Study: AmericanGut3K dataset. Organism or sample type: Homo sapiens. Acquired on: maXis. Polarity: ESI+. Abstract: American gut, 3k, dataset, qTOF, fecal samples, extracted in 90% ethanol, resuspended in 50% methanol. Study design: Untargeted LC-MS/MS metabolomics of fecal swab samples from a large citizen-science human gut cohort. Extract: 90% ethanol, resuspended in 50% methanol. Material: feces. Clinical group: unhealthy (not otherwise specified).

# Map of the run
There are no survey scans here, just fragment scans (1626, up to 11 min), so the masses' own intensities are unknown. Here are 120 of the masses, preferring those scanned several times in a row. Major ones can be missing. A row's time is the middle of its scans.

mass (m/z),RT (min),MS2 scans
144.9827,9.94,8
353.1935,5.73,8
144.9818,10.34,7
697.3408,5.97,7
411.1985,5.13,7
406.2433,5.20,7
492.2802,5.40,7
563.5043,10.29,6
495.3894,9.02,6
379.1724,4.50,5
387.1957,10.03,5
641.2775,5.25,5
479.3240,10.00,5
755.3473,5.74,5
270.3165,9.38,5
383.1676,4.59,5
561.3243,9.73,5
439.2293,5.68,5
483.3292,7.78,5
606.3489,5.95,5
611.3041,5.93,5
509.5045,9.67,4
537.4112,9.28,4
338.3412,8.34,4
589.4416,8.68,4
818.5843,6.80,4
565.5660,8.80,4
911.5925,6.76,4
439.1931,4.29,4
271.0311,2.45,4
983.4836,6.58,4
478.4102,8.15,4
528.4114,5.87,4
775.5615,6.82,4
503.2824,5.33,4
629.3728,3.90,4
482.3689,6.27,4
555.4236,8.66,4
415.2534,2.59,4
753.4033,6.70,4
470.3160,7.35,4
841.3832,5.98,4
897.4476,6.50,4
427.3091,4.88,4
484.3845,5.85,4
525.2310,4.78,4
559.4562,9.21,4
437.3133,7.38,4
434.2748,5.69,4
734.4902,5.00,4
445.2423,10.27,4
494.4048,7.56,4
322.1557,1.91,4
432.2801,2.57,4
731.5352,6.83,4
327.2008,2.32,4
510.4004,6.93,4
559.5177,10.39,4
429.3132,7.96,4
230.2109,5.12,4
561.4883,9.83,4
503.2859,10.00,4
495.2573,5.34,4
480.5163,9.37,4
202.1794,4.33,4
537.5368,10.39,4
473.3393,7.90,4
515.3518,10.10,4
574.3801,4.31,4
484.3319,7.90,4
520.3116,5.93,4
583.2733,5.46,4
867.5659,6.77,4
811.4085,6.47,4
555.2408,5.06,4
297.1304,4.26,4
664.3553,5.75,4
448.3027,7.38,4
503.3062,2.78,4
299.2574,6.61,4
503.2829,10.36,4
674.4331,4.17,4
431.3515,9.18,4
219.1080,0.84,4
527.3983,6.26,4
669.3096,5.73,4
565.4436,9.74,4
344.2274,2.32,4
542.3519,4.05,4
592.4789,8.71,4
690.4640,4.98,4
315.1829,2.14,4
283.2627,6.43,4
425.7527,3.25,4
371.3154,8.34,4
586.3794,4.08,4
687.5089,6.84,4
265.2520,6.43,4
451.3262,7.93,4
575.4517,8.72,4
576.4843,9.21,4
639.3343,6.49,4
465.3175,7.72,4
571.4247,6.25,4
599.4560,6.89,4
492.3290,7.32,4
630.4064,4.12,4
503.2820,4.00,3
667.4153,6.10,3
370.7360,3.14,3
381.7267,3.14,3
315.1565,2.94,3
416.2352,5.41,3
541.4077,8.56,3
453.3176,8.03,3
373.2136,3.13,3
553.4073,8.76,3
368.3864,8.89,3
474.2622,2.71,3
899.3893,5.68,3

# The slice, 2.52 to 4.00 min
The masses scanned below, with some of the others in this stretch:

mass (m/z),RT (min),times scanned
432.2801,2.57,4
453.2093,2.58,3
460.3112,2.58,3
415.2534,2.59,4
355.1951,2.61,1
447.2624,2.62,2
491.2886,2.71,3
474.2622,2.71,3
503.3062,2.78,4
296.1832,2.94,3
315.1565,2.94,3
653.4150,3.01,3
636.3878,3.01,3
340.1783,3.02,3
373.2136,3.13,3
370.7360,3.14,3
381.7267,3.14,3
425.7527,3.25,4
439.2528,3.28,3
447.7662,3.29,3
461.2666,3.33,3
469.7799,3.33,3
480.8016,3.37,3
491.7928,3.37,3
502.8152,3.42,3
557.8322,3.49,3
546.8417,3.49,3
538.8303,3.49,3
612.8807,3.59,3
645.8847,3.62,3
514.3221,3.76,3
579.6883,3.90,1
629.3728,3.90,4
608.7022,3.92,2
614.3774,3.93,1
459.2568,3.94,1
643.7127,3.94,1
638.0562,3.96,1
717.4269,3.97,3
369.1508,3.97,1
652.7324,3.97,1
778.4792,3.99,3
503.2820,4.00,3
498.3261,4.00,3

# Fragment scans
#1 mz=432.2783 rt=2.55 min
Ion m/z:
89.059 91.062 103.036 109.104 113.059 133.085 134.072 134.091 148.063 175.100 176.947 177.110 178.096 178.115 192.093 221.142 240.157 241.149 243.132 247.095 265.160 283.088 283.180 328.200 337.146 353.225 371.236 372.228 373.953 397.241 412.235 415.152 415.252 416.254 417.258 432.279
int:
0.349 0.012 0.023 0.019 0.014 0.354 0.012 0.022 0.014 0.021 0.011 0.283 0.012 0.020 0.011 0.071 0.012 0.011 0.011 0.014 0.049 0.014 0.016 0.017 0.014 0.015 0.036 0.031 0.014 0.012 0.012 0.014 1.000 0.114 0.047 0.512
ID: Ion formula probably C18H42NO10+. Another ion of the same compound would help confirm this. Estimated probability 0.83.
Peak formulas, by exact mass: m/z 89.059 C4H9O2+ | m/z 133.085 C6H13O3+ | m/z 415.252 C18H39O10+ (loss of NH3) | m/z 432.279 C18H42NO10+ precursor

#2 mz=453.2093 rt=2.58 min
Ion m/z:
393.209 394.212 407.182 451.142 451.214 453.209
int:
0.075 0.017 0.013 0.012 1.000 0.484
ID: The ion is C18H38KO10+. Another ion of the same compound would help confirm this. Much of the strong signal is not assigned to this ion.

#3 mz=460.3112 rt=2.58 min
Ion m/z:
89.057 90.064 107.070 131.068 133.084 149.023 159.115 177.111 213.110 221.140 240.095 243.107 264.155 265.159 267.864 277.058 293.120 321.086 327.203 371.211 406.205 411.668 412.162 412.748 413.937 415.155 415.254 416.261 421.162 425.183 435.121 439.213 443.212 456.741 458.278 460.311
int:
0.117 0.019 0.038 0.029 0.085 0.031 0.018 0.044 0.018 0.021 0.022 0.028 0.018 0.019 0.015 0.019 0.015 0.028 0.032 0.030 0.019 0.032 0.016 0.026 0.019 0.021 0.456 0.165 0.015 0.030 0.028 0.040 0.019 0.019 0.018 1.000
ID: Ion C20H46NO10+, likely [M+NH4]+ of C20H42O10; structure open. Estimated probability 0.82. Likely class: Organooxygen compounds. A better scan would help confirm this.
Peak formulas, by exact mass: m/z 107.070 C4H11O3+ | m/z 149.023 C8H5O3+ | m/z 243.107 C8H19O8+ | m/z 415.254 C18H39O10+ (loss of C2H7N) | m/z 460.311 C20H46NO10+ precursor
Ranked candidates for C20H42O10 [M+NH4]+: PEG-10EO, CCOCCOCCOCCOCCOCCOCCOCCOCCOCCO: 44% | other: 56%

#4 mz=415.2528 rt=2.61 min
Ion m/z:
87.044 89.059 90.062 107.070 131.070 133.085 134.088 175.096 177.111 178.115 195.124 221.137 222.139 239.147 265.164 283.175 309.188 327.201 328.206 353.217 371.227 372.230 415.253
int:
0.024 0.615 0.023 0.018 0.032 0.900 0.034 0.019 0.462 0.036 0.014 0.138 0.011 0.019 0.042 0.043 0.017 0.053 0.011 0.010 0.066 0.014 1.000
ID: [M+H]+ of Nonaethylene glycol (C18H38O10); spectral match. OCCOCCOCCOCCOCCOCCOCCOCCOCCO A positional isomer or stereoisomer could give the same spectrum. (Organooxygen compounds).
Peak formulas, by exact mass: m/z 87.044 C4H7O2+ | m/z 89.059 C4H9O2+ (piece *CCOCCO) | m/z 107.070 C4H11O3+ (piece *OCCOCCO) | m/z 131.070 C6H11O3+ | m/z 133.085 C6H13O3+ (piece *CCOCCOCCO) | m/z 175.096 C8H15O4+ | m/z 221.137 C10H21O5+ (piece *CCOCCOCCOCCOCCO) | m/z 239.147 C10H23O6+ (piece *OCCOCCOCCOCCOCCO) | m/z 265.164 C12H25O6+ (piece *CCOCCOCCOCCOCCOCCO) | m/z 283.175 C12H27O7+ (piece *OCCOCCOCCOCCOCCOCCO) | m/z 327.201 C14H31O8+ (piece *OCCOCCOCCOCCOCCOCCOCCO) | m/z 353.217 C16H33O8+ (piece *CCOCCOCCOCCOCCOCCOCCOCCO) | m/z 371.227 C16H35O9+ (loss of C2H4O) | m/z 415.253 C18H39O10+ precursor

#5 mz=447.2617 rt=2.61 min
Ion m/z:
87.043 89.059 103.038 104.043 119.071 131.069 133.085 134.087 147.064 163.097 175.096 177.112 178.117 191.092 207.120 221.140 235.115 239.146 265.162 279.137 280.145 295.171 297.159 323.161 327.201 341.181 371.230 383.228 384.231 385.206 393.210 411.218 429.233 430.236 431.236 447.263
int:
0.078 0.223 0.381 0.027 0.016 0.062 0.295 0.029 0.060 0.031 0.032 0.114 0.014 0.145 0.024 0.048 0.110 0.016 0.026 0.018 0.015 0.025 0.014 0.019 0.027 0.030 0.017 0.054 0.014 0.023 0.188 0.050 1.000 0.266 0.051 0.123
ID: Fragments with one fitting formula: 103.038 C4H7O3+, 89.059 C4H9O2+, 87.043 C4H7O2+. Often a marker: 89.059 (polyethylene glycol unit); isomers are possible. No formula scored well. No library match.

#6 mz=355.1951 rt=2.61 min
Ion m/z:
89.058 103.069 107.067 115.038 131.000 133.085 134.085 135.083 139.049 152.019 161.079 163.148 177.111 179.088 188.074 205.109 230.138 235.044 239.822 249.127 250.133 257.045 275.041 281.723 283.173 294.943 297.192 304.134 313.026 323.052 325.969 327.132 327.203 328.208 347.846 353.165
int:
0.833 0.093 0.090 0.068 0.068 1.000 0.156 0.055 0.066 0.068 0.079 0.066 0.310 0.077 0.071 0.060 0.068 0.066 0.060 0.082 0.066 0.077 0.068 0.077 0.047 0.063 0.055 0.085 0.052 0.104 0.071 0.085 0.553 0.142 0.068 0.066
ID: Ion formula probably C15H31O9+. A better scan would help confirm this.

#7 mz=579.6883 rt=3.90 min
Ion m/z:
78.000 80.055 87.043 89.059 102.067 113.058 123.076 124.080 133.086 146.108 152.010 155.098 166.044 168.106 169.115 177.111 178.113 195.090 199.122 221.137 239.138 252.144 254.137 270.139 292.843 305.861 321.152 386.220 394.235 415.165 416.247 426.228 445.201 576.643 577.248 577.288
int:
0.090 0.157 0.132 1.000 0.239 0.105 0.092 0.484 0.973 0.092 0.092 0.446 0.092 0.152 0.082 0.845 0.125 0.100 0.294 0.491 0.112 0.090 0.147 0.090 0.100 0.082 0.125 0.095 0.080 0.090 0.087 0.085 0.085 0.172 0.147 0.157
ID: Fragments with one fitting formula: 133.086 C6H13O3+, 89.059 C4H9O2+. Often a marker: 133.086 (polyethylene glycol unit), 89.059 (polyethylene glycol unit); isomers are possible. No formula scored well. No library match.

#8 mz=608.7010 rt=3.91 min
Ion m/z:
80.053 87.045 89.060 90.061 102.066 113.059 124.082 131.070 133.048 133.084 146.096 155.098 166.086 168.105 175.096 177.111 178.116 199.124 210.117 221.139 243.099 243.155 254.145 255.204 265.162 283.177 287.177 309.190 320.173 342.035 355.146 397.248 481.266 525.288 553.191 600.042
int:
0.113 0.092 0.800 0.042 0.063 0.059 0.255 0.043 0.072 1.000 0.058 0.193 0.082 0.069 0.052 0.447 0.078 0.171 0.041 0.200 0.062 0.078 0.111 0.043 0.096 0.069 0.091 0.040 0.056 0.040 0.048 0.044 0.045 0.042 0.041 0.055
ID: Fragments with one fitting formula: 146.096 C10H12N+, 89.060 C4H9O2+, 87.045 C4H7O2+. Often a marker: 89.060 (polyethylene glycol unit); isomers are possible. No formula scored well. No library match.

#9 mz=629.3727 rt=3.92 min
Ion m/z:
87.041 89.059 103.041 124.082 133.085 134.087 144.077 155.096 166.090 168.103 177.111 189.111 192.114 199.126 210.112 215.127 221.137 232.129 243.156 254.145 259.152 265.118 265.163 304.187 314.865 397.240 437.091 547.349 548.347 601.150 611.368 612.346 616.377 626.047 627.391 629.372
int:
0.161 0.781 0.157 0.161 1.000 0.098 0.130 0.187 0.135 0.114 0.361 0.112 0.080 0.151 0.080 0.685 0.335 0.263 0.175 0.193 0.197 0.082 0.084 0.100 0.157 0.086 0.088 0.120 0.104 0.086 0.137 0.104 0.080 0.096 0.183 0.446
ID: Ion formula probably C29H57O14+. A better scan would help confirm this. Estimated probability 0.82.
Peak formulas, by exact mass: m/z 89.059 C4H9O2+ | m/z 133.085 C6H13O3+ | m/z 189.111 C9H17O4+ | m/z 215.127 C11H19O4+ | m/z 221.137 C10H21O5+ | m/z 259.152 C13H23O5+ | m/z 265.163 C12H25O6+ | m/z 397.240 C18H37O9+ | m/z 547.349 C28H51O10+ | m/z 629.372 C29H57O14+ precursor
Ranked candidates for C29H56O14 [M+H]+: C#CCOCCOCCOCCOCCOCCOCCOCCOCCOCCOCCOCCOCCOCCO: 28% | other: 72%

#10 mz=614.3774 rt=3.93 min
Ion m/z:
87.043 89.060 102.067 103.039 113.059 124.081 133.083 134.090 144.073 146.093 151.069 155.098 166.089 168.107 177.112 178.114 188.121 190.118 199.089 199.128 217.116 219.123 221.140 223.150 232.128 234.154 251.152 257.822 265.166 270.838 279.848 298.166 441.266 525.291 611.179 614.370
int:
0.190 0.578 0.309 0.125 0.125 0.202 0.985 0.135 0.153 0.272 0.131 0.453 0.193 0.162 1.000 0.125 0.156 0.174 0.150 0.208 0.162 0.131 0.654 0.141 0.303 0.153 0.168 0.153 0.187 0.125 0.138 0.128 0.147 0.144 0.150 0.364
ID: Ion formula probably C28H56NO13+. A better scan would help confirm this.

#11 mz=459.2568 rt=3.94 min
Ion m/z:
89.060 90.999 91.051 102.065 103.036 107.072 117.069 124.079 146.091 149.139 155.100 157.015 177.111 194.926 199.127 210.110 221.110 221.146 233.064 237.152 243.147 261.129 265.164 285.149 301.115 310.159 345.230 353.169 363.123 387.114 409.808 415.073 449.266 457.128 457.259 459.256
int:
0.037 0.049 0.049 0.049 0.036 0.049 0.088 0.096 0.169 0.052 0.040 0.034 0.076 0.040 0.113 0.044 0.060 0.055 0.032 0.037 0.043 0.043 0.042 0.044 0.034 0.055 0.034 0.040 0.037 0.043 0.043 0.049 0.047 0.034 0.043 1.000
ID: Fragments with one fitting formula: 149.139 C5H17N4O+, 146.091 C5H12N3O2+, 102.065 C3H8N3O+, 89.060 C4H9O2+. Often a marker: 89.060 (polyethylene glycol unit); isomers are possible. No formula scored well. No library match.

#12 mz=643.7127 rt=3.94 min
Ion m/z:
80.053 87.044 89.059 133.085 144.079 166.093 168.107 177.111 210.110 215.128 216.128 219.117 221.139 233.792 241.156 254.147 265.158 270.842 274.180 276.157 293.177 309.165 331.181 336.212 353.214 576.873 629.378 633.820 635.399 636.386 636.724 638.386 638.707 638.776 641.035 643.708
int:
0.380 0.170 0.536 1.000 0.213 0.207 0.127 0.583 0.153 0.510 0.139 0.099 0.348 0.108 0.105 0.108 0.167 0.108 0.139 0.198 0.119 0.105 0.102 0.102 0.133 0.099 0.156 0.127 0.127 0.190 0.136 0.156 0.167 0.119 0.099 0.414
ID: Fragments with one fitting formula: 89.059 C4H9O2+, 87.044 C4H7O2+. Often a marker: 89.059 (polyethylene glycol unit); isomers are possible. No formula scored well. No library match.

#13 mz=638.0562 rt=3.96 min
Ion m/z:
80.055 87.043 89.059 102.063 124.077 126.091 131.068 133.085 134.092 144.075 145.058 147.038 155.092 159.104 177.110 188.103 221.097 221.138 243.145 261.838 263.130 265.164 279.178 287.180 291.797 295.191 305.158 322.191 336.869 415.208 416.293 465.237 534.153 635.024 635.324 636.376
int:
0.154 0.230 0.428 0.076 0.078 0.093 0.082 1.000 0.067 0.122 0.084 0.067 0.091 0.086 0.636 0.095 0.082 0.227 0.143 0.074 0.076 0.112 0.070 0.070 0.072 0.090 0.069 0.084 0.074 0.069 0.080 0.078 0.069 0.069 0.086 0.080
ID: Fragments with one fitting formula: 89.059 C4H9O2+, 87.043 C4H7O2+. Often a marker: 89.059 (polyethylene glycol unit); isomers are possible. No formula scored well. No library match.

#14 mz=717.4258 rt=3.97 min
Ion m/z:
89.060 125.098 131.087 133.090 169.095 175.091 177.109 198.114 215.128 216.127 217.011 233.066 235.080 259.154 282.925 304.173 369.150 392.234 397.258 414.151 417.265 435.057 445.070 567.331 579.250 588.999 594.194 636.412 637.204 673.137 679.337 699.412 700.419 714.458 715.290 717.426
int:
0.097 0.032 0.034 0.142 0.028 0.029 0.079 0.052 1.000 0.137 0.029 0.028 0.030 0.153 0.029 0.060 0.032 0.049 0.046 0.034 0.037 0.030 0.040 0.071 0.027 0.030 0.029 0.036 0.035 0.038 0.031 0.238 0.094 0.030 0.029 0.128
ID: Ion C33H65O16+, likely [M+H]+ of C33H64O16; structure open. A better scan would help confirm this. Estimated probability 0.89.
Peak formulas, by exact mass: m/z 89.060 C4H9O2+ | m/z 215.128 C11H19O4+ | m/z 259.154 C13H23O5+ | m/z 699.412 C33H63O15+ (loss of H2O) | m/z 717.426 C33H65O16+ precursor
Ranked candidates for C33H64O16 [M+H]+: O=C(O)CCCCCCCC(=O)OCCOCCOCCOCCOCCOCCOCCOCCOCCOCCOCCOCCO (in silico): 7% | O=C(CCCCCCCC(=O)OCCOCCOCCOCCOCCOCCO)OCCOCCOCCOCCOCCOCCO (in silico): 3% | other: 90%

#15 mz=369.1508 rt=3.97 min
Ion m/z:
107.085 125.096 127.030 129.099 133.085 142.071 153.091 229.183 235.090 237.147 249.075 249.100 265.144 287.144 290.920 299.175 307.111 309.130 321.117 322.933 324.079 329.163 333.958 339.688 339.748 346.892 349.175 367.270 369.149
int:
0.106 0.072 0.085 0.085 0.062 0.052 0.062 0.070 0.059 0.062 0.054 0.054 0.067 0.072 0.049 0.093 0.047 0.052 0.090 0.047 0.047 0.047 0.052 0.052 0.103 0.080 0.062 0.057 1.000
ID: Ion formula probably C16H26NaO8+. A better scan would help confirm this.

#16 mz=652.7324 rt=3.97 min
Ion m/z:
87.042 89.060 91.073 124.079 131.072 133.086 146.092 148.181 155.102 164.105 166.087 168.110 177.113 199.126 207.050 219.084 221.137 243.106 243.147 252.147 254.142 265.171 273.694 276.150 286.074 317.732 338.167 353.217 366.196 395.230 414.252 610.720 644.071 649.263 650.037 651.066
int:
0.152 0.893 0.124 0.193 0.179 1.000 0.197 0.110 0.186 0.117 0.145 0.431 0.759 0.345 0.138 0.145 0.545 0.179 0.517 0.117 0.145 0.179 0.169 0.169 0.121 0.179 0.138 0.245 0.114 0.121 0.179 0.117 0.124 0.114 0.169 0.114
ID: Losses from the precursor: C2H2O to 610.720. Fragments with one fitting formula: 166.087 C9H12NO2+, 133.086 C6H13O3+, 89.060 C4H9O2+. Often a marker: 133.086 (polyethylene glycol unit), 89.060 (polyethylene glycol unit); isomers are possible. No formula scored well. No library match.

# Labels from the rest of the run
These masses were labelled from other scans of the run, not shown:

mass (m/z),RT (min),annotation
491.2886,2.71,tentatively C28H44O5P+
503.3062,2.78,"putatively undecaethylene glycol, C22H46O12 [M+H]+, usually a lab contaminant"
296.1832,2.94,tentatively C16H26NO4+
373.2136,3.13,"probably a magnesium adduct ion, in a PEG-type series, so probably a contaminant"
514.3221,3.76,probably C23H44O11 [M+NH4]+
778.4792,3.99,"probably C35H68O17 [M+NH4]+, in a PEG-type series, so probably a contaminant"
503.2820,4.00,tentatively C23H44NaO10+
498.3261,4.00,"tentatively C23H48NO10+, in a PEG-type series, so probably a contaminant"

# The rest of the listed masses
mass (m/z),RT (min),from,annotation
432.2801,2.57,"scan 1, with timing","probably [M+NH4]+ of the molecule that gives 415.2534 (putatively Nonaethylene glycol), usually a lab contaminant"
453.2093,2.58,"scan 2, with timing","probably [M+K]+ of the molecule that gives 415.2534 (putatively Nonaethylene glycol), usually a lab contaminant"
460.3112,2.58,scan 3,probably C20H42O10 [M+NH4]+
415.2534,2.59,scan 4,"putatively Nonaethylene glycol, C18H38O10 [M+H]+, usually a lab contaminant"
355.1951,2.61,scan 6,tentatively C15H31O9+
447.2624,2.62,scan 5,not assigned
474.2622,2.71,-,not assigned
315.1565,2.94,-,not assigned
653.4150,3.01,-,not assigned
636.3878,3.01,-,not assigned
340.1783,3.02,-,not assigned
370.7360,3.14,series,"probably a PEG-type polymer or detergent, one of a series with steps of C2H4O"
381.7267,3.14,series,"probably a PEG-type polymer or detergent, one of a series with steps of C2H4O"
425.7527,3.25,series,"probably a PEG-type polymer or detergent, one of a series with steps of C2H4O"
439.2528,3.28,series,"probably a PEG-type polymer or detergent, one of a series with steps of C2H4O"
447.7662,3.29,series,"probably a PEG-type polymer or detergent, one of a series with steps of C2H4O"
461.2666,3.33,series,"probably a PEG-type polymer or detergent, one of a series with steps of C2H4O"
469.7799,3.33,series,"probably a PEG-type polymer or detergent, one of a series with steps of C2H4O"
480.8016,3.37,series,"probably a PEG-type polymer or detergent, one of a series with steps of C2H4O"
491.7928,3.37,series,"probably a PEG-type polymer or detergent, one of a series with steps of C2H4O"
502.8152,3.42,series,"probably a PEG-type polymer or detergent, one of a series with steps of C2H4O"
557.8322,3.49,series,"probably a PEG-type polymer or detergent, one of a series with steps of C2H4O"
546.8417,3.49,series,"probably a PEG-type polymer or detergent, one of a series with steps of C2H4O"
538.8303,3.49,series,"probably a PEG-type polymer or detergent, one of a series with steps of C2H4O"
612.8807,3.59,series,"probably a PEG-type polymer or detergent, one of a series with steps of C2H4O"
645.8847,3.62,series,"probably a PEG-type polymer or detergent, one of a series with steps of C2H4O"
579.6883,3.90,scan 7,not assigned
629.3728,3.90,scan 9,"tentatively C29H57O14+, in a PEG-type series, so probably a contaminant"
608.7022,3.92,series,"probably a PEG-type polymer or detergent, one of a series with steps of C2H4O"
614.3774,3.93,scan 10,tentatively C28H56NO13+
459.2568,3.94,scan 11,not assigned
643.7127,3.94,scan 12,not assigned
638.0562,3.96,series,"probably a PEG-type polymer or detergent, one of a series with steps of C2H4O"
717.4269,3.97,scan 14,"probably C33H64O16 [M+H]+, in a PEG-type series, so probably a contaminant"
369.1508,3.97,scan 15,tentatively C16H26NaO8+
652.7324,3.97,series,"probably a PEG-type polymer or detergent, one of a series with steps of C2H4O"

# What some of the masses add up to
- At 2.59 min, 3 masses probably come from one molecule, putatively Nonaethylene glycol (C18H38O10), usually a lab contaminant: 415.2534 [M+H]+, 432.2801 [M+NH4]+ and 453.2093 [M+K]+.